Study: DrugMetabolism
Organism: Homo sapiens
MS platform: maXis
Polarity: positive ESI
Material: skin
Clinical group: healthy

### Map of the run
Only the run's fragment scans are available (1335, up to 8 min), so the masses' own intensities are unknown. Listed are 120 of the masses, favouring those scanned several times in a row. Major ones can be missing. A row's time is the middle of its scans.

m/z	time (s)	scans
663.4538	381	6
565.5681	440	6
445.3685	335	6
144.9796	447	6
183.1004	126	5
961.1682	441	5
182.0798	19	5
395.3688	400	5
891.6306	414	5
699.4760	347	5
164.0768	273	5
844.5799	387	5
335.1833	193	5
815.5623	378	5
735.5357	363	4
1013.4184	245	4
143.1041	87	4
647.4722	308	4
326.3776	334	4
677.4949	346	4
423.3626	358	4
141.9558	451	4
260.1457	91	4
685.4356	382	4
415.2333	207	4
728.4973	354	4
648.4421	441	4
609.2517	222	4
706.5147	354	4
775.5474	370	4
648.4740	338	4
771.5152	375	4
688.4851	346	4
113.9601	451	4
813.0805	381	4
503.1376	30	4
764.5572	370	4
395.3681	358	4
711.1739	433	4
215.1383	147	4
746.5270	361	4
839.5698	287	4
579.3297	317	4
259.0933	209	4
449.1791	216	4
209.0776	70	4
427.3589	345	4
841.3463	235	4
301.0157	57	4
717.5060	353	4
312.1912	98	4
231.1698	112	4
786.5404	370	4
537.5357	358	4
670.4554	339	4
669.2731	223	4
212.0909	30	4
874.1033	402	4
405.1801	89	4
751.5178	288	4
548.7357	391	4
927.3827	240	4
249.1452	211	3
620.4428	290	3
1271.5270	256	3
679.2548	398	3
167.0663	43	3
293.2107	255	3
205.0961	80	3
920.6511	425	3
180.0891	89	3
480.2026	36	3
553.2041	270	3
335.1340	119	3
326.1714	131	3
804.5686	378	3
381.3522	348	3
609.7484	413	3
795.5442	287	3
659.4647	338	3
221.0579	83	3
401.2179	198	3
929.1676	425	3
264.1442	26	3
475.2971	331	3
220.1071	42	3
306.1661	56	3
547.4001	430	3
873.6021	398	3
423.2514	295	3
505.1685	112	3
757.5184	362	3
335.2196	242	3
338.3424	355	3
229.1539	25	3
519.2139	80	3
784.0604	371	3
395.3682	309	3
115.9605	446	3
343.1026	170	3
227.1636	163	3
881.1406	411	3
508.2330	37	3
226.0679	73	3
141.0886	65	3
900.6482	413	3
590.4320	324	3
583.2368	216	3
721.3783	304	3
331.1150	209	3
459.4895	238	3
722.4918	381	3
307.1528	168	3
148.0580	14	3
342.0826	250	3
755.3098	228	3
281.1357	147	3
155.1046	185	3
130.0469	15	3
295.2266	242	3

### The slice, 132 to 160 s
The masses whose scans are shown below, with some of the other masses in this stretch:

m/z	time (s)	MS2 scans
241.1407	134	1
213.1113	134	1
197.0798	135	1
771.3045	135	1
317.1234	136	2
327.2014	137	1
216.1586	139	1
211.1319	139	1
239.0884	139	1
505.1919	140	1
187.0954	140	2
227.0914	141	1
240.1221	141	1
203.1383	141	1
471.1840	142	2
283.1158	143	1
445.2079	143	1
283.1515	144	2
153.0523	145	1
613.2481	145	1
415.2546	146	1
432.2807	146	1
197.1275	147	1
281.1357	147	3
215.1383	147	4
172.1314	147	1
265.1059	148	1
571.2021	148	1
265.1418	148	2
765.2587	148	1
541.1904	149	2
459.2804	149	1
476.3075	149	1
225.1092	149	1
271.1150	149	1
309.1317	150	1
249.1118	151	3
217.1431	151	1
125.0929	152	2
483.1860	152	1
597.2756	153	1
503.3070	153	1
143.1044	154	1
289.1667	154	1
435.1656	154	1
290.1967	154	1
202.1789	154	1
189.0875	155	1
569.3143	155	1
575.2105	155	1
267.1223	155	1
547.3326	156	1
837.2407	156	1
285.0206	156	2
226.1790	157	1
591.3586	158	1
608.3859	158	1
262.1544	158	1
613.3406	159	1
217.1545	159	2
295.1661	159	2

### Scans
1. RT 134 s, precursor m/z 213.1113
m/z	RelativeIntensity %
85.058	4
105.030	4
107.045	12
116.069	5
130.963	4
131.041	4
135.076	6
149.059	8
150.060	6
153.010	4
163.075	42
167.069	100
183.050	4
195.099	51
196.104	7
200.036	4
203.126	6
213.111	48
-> [M+H]+ of C11H16O4; best candidate, uncertain: 4-(3-hydroxypropyl)-2,6-dimethoxyphenol, COc1cc(CCCO)cc(OC)c1O. (p = 0.55). Likely class: Phenols.
Annotated peaks:
- m/z 149.059 C9H9O2+
- m/z 163.075 C10H11O2+
- m/z 167.069 C9H11O3+ loss of C2H6O
- m/z 195.099 C11H15O3+ loss of H2O
- m/z 213.111 C11H17O4+ precursor
Chance of each structure for C11H16O4 [M+H]+:
- 4-(3-hydroxypropyl)-2,6-dimethoxyphenol, COc1cc(CCCO)cc(OC)c1O, p=55%
- something else, p=45%

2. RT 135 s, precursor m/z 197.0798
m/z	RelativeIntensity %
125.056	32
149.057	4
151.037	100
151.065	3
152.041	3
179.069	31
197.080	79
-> Likely formula C10H12O4 ([M+H]+, ion C10H13O4+). A better scan would help confirm this. (p = 0.91).
Annotated peaks:
- m/z 149.057 C9H9O2+ loss of CH4O2
- m/z 151.037 C8H7O3+ loss of C2H6O
- m/z 179.069 C10H11O3+ loss of H2O
- m/z 197.080 C10H13O4+ precursor
Chance of each structure for C10H12O4 [M+H]+:
- beta-Hydroxypropiovanillone, COc1cc(C(=O)CCO)ccc1O, p=31%
- Ethyl vanillate, CCOC(=O)c1ccc(O)c(OC)c1, p=7%
- 2,4'-dihydroxy-3'-methoxypropiophenone, COc1cc(C(=O)C(C)O)ccc1O, p=3%
- something else, p=59%

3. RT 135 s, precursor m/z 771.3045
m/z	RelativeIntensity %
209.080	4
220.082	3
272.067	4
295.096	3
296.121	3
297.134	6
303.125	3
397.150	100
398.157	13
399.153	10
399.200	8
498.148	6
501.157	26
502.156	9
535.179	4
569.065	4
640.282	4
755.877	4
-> The ion is C34H52NaO18+. A better scan would help confirm this. (p = 0.91).
Annotated peaks:
- m/z 297.134 C15H21O6+
- m/z 397.150 C19H25O9+

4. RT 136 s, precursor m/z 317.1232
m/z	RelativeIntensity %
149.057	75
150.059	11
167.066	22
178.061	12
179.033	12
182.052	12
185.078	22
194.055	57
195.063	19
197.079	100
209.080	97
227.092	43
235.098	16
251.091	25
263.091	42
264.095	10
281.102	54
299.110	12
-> Likely formula C14H20O8 ([M+H]+, ion C14H21O8+). (p = 0.88).
Annotated peaks:
- m/z 195.063 C10H11O4+ loss of C4H10O4
- m/z 197.079 C10H13O4+ loss of C4H8O4
- m/z 209.080 C11H13O4+ loss of C3H8O4
- m/z 227.092 C11H15O5+ loss of C3H6O3
- m/z 235.098 C13H15O4+
- m/z 251.091 C13H15O5+
- m/z 263.091 C14H15O5+ loss of 3 H2O
- m/z 281.102 C14H17O6+ loss of 2 H2O
- m/z 299.110 C14H19O7+ loss of H2O

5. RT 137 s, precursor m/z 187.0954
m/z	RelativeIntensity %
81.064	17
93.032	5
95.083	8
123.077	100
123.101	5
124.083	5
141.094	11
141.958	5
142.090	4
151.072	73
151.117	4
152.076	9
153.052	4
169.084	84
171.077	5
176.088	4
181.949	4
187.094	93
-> The ion is C9H15O4+. A better scan would help confirm this.

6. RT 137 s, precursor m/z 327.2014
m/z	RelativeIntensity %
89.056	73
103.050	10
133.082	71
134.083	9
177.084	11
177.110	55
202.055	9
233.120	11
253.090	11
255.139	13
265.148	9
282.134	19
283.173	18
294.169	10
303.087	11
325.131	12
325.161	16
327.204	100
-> Best ion formula, uncertain: C14H31O8+.

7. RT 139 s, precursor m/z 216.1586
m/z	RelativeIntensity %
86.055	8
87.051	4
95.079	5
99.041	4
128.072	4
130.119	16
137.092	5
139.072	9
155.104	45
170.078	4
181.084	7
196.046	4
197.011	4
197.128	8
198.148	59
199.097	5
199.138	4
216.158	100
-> Best ion formula, uncertain: C11H22NO3+.

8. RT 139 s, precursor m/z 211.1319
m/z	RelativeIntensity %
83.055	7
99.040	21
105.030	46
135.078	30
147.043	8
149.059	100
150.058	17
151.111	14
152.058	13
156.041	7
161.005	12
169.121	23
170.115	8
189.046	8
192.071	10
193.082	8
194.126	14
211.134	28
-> Best ion formula, uncertain: C12H19O3+. (p = 0.57).
Annotated peaks:
- m/z 135.078 C9H11O+ loss of C3H8O2
- m/z 149.059 C9H9O2+
- m/z 151.111 C10H15O+ loss of C2H4O2
- m/z 169.121 C10H17O2+ loss of C2H2O
- m/z 211.134 C12H19O3+ precursor

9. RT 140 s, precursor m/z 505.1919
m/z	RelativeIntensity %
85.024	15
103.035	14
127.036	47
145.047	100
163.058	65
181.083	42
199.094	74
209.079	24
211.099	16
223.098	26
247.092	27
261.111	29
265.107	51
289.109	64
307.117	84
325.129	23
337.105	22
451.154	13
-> Likely formula C22H32O13 ([M+H]+, ion C22H33O13+). (p = 0.80).
Annotated peaks:
- m/z 163.058 C6H11O5+
- m/z 181.083 C10H13O3+
- m/z 199.094 C10H15O4+
- m/z 209.079 C11H13O4+
- m/z 223.098 C12H15O4+
- m/z 261.111 C15H17O4+
- m/z 265.107 C14H17O5+
- m/z 289.109 C9H21O10+
- m/z 307.117 C16H19O6+ loss of C6H14O7
- m/z 325.129 C16H21O7+ loss of C6H12O6
- m/z 451.154 C22H27O10+ loss of 3 H2O

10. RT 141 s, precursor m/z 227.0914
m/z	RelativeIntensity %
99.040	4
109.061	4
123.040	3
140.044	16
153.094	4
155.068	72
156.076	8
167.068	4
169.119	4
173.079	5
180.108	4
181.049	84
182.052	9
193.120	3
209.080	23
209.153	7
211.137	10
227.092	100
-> Likely formula C11H14O5 ([M+H]+, ion C11H15O5+). (p = 0.93). Likely class: Organooxygen compounds. A better scan would help confirm this.
Annotated peaks:
- m/z 155.068 C8H11O3+ loss of C3H4O2
- m/z 173.079 C8H13O4+ loss of C3H2O
- m/z 181.049 C9H9O4+ loss of C2H6O
- m/z 209.080 C11H13O4+ loss of H2O
- m/z 227.092 C11H15O5+ precursor
Chance of each structure for C11H14O5 [M+H]+:
- COc1cc(C(=O)CCO)cc(OC)c1O, p=30%
- 3-hydroxy-1-(2-hydroxy-4,5-dimethoxyphenyl)propan-1-one, COc1cc(O)c(C(=O)CCO)cc1OC, p=13%
- 3-hydroxy-1-(3-hydroxy-4,5-dimethoxyphenyl)propan-1-one, COc1cc(C(=O)CCO)cc(O)c1OC, p=5%
- 3-hydroxy-1-(2-hydroxy-4,6-dimethoxyphenyl)propan-1-one, COc1cc(O)c(C(=O)CCO)c(OC)c1, p=3%
- something else, p=49%

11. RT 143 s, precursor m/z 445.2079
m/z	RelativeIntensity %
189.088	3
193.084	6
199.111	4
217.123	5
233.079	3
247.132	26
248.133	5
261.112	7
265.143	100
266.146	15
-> [M+H]+ of C21H32O10; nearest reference CC(C=CC1(O)C2(C)COC1(C)CC(OC1OC(CO)C(O)C(O)C1O)C2)=CC(=O)O, or a close isomer. Compound class: Lipids and lipid-like molecules > Prenol lipids.
Annotated peaks:
- m/z 193.084 C11H13O3+
- m/z 199.111 C14H15O+
- m/z 217.123 C14H17O2+
- m/z 247.132 C15H19O3+ loss of C6H14O7
- m/z 265.143 C15H21O4+ loss of C6H12O6

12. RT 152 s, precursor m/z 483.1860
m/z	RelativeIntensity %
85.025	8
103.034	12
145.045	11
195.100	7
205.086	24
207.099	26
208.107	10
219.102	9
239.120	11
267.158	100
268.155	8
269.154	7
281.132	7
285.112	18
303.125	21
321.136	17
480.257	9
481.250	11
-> Mass differences fit C6H10O5 to 321.136, C6H12O6 to 303.125.

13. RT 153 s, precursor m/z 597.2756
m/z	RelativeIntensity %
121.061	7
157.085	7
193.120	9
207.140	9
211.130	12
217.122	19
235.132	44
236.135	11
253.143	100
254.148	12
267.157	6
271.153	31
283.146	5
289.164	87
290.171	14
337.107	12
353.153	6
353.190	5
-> Likely formula C26H44O15 ([M+H]+, ion C26H45O15+). (p = 0.93).
Annotated peaks:
- m/z 157.085 C8H13O3+
- m/z 193.120 C12H17O2+
- m/z 211.130 C12H19O3+
- m/z 217.122 C14H17O2+
- m/z 235.132 C14H19O3+
- m/z 253.143 C14H21O4+
- m/z 267.157 C15H23O4+
- m/z 271.153 C14H23O5+
- m/z 283.146 C22H19+
- m/z 289.164 C14H25O6+

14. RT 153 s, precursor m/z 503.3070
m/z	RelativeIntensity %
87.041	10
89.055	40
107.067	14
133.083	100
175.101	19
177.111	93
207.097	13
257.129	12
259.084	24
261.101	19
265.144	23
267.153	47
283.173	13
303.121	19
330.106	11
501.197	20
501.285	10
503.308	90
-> Best ion formula, uncertain: C22H47O12+. A better scan would help confirm this. Much of the strong signal is not assigned to this ion.

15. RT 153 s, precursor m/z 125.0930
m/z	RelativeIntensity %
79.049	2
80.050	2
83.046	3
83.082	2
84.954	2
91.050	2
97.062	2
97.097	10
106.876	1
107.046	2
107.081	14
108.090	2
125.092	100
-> Best ion formula, uncertain: C6H14NaO+. (p = 0.81).
Annotated peaks:
- m/z 83.046 C3H8NaO+ loss of C3H6
- m/z 97.062 C4H10NaO+ loss of C2H4
- m/z 125.092 C6H14NaO+ precursor
Chance of each structure for C6H14O [M+Na]+:
- Isohexanol, CC(C)CCCO, p=13%
- Ethyl tert-butyl ether, CCOC(C)(C)C, p=6%
- sec-Butyl ethyl ether, CCOC(C)CC, p=5%
- 1-Methoxy-3-methylbutane, COCCC(C)C, p=4%
- 3-Methyl-1-pentanol, CCC(C)CCO, p=4%
- something else, p=68%

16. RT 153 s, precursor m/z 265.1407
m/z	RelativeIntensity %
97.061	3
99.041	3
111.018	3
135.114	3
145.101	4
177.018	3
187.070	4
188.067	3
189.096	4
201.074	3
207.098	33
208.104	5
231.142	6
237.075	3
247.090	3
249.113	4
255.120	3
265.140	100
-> Best ion formula, uncertain: C15H21O4+. A better scan would help confirm this.

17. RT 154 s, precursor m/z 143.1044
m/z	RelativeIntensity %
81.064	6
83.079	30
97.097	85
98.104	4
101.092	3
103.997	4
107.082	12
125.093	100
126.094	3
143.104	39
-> Mass differences fit H2O to 125.093, 2 H2O to 107.082.

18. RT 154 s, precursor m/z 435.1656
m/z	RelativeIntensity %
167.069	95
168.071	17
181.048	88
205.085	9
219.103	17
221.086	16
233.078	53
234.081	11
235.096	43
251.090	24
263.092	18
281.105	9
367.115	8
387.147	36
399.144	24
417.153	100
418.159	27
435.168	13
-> [M+H]+ of C22H26O9; best candidate, uncertain: Ciwujiatone, COc1cc(C(=O)C2COC(c3cc(OC)c(O)c(OC)c3)C2CO)cc(OC)c1O. (p = 0.59). Likely class: Furanoid lignans.
Annotated peaks:
- m/z 167.069 C9H11O3+
- m/z 181.048 C9H9O4+
- m/z 205.085 C12H13O3+
- m/z 219.103 C13H15O3+
- m/z 233.078 C13H13O4+
- m/z 235.096 C13H15O4+
- m/z 251.090 C13H15O5+ loss of C9H12O4
- m/z 263.092 C14H15O5+ loss of C8H12O4
- m/z 367.115 C21H19O6+
- m/z 399.144 C22H23O7+ loss of 2 H2O
- m/z 417.153 C22H25O8+ loss of H2O
- m/z 435.168 C22H27O9+ precursor
Chance of each structure for C22H26O9 [M+H]+:
- Ciwujiatone, COc1cc(C(=O)C2COC(c3cc(OC)c(O)c(OC)c3)C2CO)cc(OC)c1O, p=59%
- something else, p=41%

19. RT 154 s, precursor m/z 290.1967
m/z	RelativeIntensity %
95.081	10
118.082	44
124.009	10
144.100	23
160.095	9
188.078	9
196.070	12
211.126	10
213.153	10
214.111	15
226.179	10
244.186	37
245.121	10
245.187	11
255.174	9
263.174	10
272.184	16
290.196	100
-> Mass differences fit H2O to 272.184, CH2O2 + H2O to 226.179.

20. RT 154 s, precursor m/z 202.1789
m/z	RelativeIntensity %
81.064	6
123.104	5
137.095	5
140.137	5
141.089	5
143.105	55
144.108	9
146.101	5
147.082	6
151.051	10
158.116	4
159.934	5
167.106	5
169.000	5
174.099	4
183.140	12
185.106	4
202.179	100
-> The ion is C11H24NO2+. A better scan would help confirm this. (p = 0.97).
Annotated peaks:
- m/z 143.105 C8H15O2+ loss of C3H9N
- m/z 158.116 C8H16NO2+ loss of C3H8
- m/z 202.179 C11H24NO2+ precursor
Chance of each structure for C11H24NO2 [M]+:
- Hexanoylcholine, CCCCCC(=O)OCC[N+](C)(C)C, p=8%
- 2-(2,3-dimethylbutanoyloxy)ethyl-trimethylazanium, CC(C)C(C)C(=O)OCC[N+](C)(C)C, p=3%
- something else, p=89%

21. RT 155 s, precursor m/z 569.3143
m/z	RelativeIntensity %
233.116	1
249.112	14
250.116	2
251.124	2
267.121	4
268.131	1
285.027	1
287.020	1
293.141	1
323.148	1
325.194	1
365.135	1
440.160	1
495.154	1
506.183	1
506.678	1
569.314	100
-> [M+Na]+ of C24H50O13, probably dodecaethylene glycol, OCCOCCOCCOCCOCCOCCOCCOCCOCCOCCOCCOCCO. (p = 0.78). Likely class: Organooxygen compounds. This ion alone may not settle the call.
Annotated peaks:
- m/z 249.112 C14H17O4+
- m/z 569.314 C24H50NaO13+ precursor

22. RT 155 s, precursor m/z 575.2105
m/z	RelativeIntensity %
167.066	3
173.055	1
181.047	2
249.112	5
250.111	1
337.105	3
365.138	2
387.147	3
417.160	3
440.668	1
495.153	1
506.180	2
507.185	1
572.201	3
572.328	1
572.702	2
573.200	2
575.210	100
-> [M+Na]+ of C27H36O12; a weak lead is Lyoniside, COc1cc(C2c3c(cc(OC)c(O)c3OC)CC(CO)C2COC2OCC(O)C(O)C2O)cc(OC)c1O or something close to it. (p = 0.52).
Annotated peaks:
- m/z 167.066 C7H12NaO3+
- m/z 173.055 C9H10NaO2+
- m/z 181.047 C7H10NaO4+
- m/z 249.112 C14H17O4+
- m/z 337.105 C18H18NaO5+
- m/z 387.147 C14H27O12+ loss of C13H9Na
- m/z 575.210 C27H36NaO12+ precursor

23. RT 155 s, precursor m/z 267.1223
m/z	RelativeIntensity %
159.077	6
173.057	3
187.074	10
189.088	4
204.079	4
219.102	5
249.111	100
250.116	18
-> The ion is C14H19O5+. (p = 1.00).
Annotated peaks:
- m/z 187.074 C12H11O2+
- m/z 219.102 C13H15O3+ loss of CH4O2
- m/z 249.111 C14H17O4+ loss of H2O

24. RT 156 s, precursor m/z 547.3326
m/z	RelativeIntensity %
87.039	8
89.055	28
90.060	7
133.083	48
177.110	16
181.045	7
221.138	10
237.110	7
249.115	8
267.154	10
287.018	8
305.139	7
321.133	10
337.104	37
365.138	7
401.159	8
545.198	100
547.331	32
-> Comes out with scan 21, and together they fit one molecule, C24H50O13, as [M+Na]+ there and [M+H]+ here. That would make the ion C24H51O13+.

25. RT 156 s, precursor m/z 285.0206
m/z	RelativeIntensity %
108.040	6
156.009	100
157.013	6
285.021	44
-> [M+H]+ of C10H9ClN4O2S, probably Sulfachloropyridazine, Nc1ccc(S(=O)(=O)Nc2ccc(Cl)nn2)cc1. (p = 0.89). Likely class: Benzene and substituted derivatives.
Chance of each structure for C10H9ClN4O2S [M+H]+:
- Sulfachloropyridazine, Nc1ccc(S(=O)(=O)Nc2ccc(Cl)nn2)cc1, p=89%
- Sulfaclozine, Nc1ccc(S(=O)(=O)Nc2cncc(Cl)n2)cc1, p=4%
- something else, p=7%

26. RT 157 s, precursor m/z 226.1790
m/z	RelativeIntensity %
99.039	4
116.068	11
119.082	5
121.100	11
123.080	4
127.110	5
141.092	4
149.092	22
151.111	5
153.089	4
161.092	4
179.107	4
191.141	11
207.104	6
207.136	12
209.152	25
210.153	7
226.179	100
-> Best ion formula, uncertain: C13H24NO2+. A better scan would help confirm this.

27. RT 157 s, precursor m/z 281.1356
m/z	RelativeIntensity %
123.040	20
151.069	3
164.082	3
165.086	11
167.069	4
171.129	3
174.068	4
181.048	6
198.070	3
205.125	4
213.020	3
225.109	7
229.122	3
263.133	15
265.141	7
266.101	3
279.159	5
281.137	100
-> Best ion formula, uncertain: C15H21O5+. A better scan would help confirm this.

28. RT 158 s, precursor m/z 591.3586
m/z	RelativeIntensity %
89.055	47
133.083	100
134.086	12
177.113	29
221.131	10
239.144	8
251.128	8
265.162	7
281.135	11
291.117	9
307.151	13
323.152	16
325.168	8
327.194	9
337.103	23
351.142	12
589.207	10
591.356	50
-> Best ion formula, uncertain: C26H55O14+. Much of the strong signal is not assigned to this ion.

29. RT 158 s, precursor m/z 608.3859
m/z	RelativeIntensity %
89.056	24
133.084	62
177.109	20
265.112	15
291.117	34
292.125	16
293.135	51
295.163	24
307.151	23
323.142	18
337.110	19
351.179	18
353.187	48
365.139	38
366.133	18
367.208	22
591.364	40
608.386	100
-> The ion is C26H58NO14+. A better scan would help confirm this.

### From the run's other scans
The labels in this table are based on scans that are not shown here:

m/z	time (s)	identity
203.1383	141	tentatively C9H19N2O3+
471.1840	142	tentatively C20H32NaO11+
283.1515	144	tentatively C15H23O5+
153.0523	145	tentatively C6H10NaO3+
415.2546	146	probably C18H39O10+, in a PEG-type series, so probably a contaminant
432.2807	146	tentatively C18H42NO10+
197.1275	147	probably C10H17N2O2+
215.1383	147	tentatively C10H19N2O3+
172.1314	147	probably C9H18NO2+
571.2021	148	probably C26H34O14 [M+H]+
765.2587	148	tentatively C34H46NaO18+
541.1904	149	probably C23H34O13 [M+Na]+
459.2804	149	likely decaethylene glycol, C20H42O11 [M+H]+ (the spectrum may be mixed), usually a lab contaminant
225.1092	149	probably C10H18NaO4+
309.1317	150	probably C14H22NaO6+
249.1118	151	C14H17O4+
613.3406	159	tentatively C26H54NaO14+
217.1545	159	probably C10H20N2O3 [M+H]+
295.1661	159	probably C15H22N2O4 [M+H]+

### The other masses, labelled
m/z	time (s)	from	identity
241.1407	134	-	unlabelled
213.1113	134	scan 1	tentatively 4-(3-hydroxypropyl)-2,6-dimethoxyphenol, C11H16O4 [M+H]+
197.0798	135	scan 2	probably C10H12O4 [M+H]+
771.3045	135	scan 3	probably C34H52NaO18+
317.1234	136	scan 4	probably C14H20O8 [M+H]+
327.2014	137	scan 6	tentatively C14H31O8+, in a PEG-type series, so probably a contaminant
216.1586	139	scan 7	tentatively C11H22NO3+
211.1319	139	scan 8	tentatively C12H19O3+
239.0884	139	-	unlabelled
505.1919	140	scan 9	probably C22H32O13 [M+H]+
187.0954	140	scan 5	probably C9H15O4+
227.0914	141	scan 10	probably C11H14O5 [M+H]+
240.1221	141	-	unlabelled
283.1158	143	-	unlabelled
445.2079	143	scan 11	tentatively CC(C=CC1(O)C2(C)COC1(C)CC(OC1OC(CO)C(O)C(O)C1O)C2)=CC(=O)O or an isomer, C21H32O10 [M+H]+
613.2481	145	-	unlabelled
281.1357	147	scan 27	tentatively C15H21O5+
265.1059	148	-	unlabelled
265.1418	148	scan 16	tentatively C15H21O4+
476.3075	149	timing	probably [M+NH4]+ of the molecule that gives 459.2804 (likely decaethylene glycol), usually a lab contaminant
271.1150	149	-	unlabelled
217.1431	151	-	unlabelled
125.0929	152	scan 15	tentatively C6H14NaO+
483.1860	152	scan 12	unlabelled
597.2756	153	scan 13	probably C26H44O15 [M+H]+
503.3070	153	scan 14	tentatively C22H47O12+ (the spectrum may be mixed), in a PEG-type series, so probably a contaminant
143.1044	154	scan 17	unlabelled
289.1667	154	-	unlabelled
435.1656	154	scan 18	tentatively Ciwujiatone, C22H26O9 [M+H]+
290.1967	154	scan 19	unlabelled
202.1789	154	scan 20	probably C11H24NO2+
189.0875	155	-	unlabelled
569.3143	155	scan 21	likely dodecaethylene glycol, C24H50O13 [M+Na]+, usually a lab contaminant
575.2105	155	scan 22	tentatively Lyoniside or an isomer, C27H36O12 [M+Na]+
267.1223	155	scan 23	C14H19O5+
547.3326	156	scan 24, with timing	probably [M+H]+ of the molecule that gives 569.3143 (likely dodecaethylene glycol), usually a lab contaminant
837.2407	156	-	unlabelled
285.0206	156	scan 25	likely Sulfachloropyridazine, C10H9ClN4O2S [M+H]+, often an added standard
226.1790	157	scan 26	tentatively C13H24NO2+
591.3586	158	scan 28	tentatively C26H55O14+ (the spectrum may be mixed), in a PEG-type series, so probably a contaminant
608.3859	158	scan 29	probably C26H58NO14+
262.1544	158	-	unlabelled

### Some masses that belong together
- At 149 s, 2 masses probably come from one molecule, likely decaethylene glycol (C20H42O11), usually a lab contaminant: 459.2804 [M+H]+ and 476.3075 [M+NH4]+.
- At 155 s, 2 masses probably come from one molecule, likely dodecaethylene glycol (C24H50O13), usually a lab contaminant: 569.3143 [M+Na]+ and 547.3326 [M+H]+.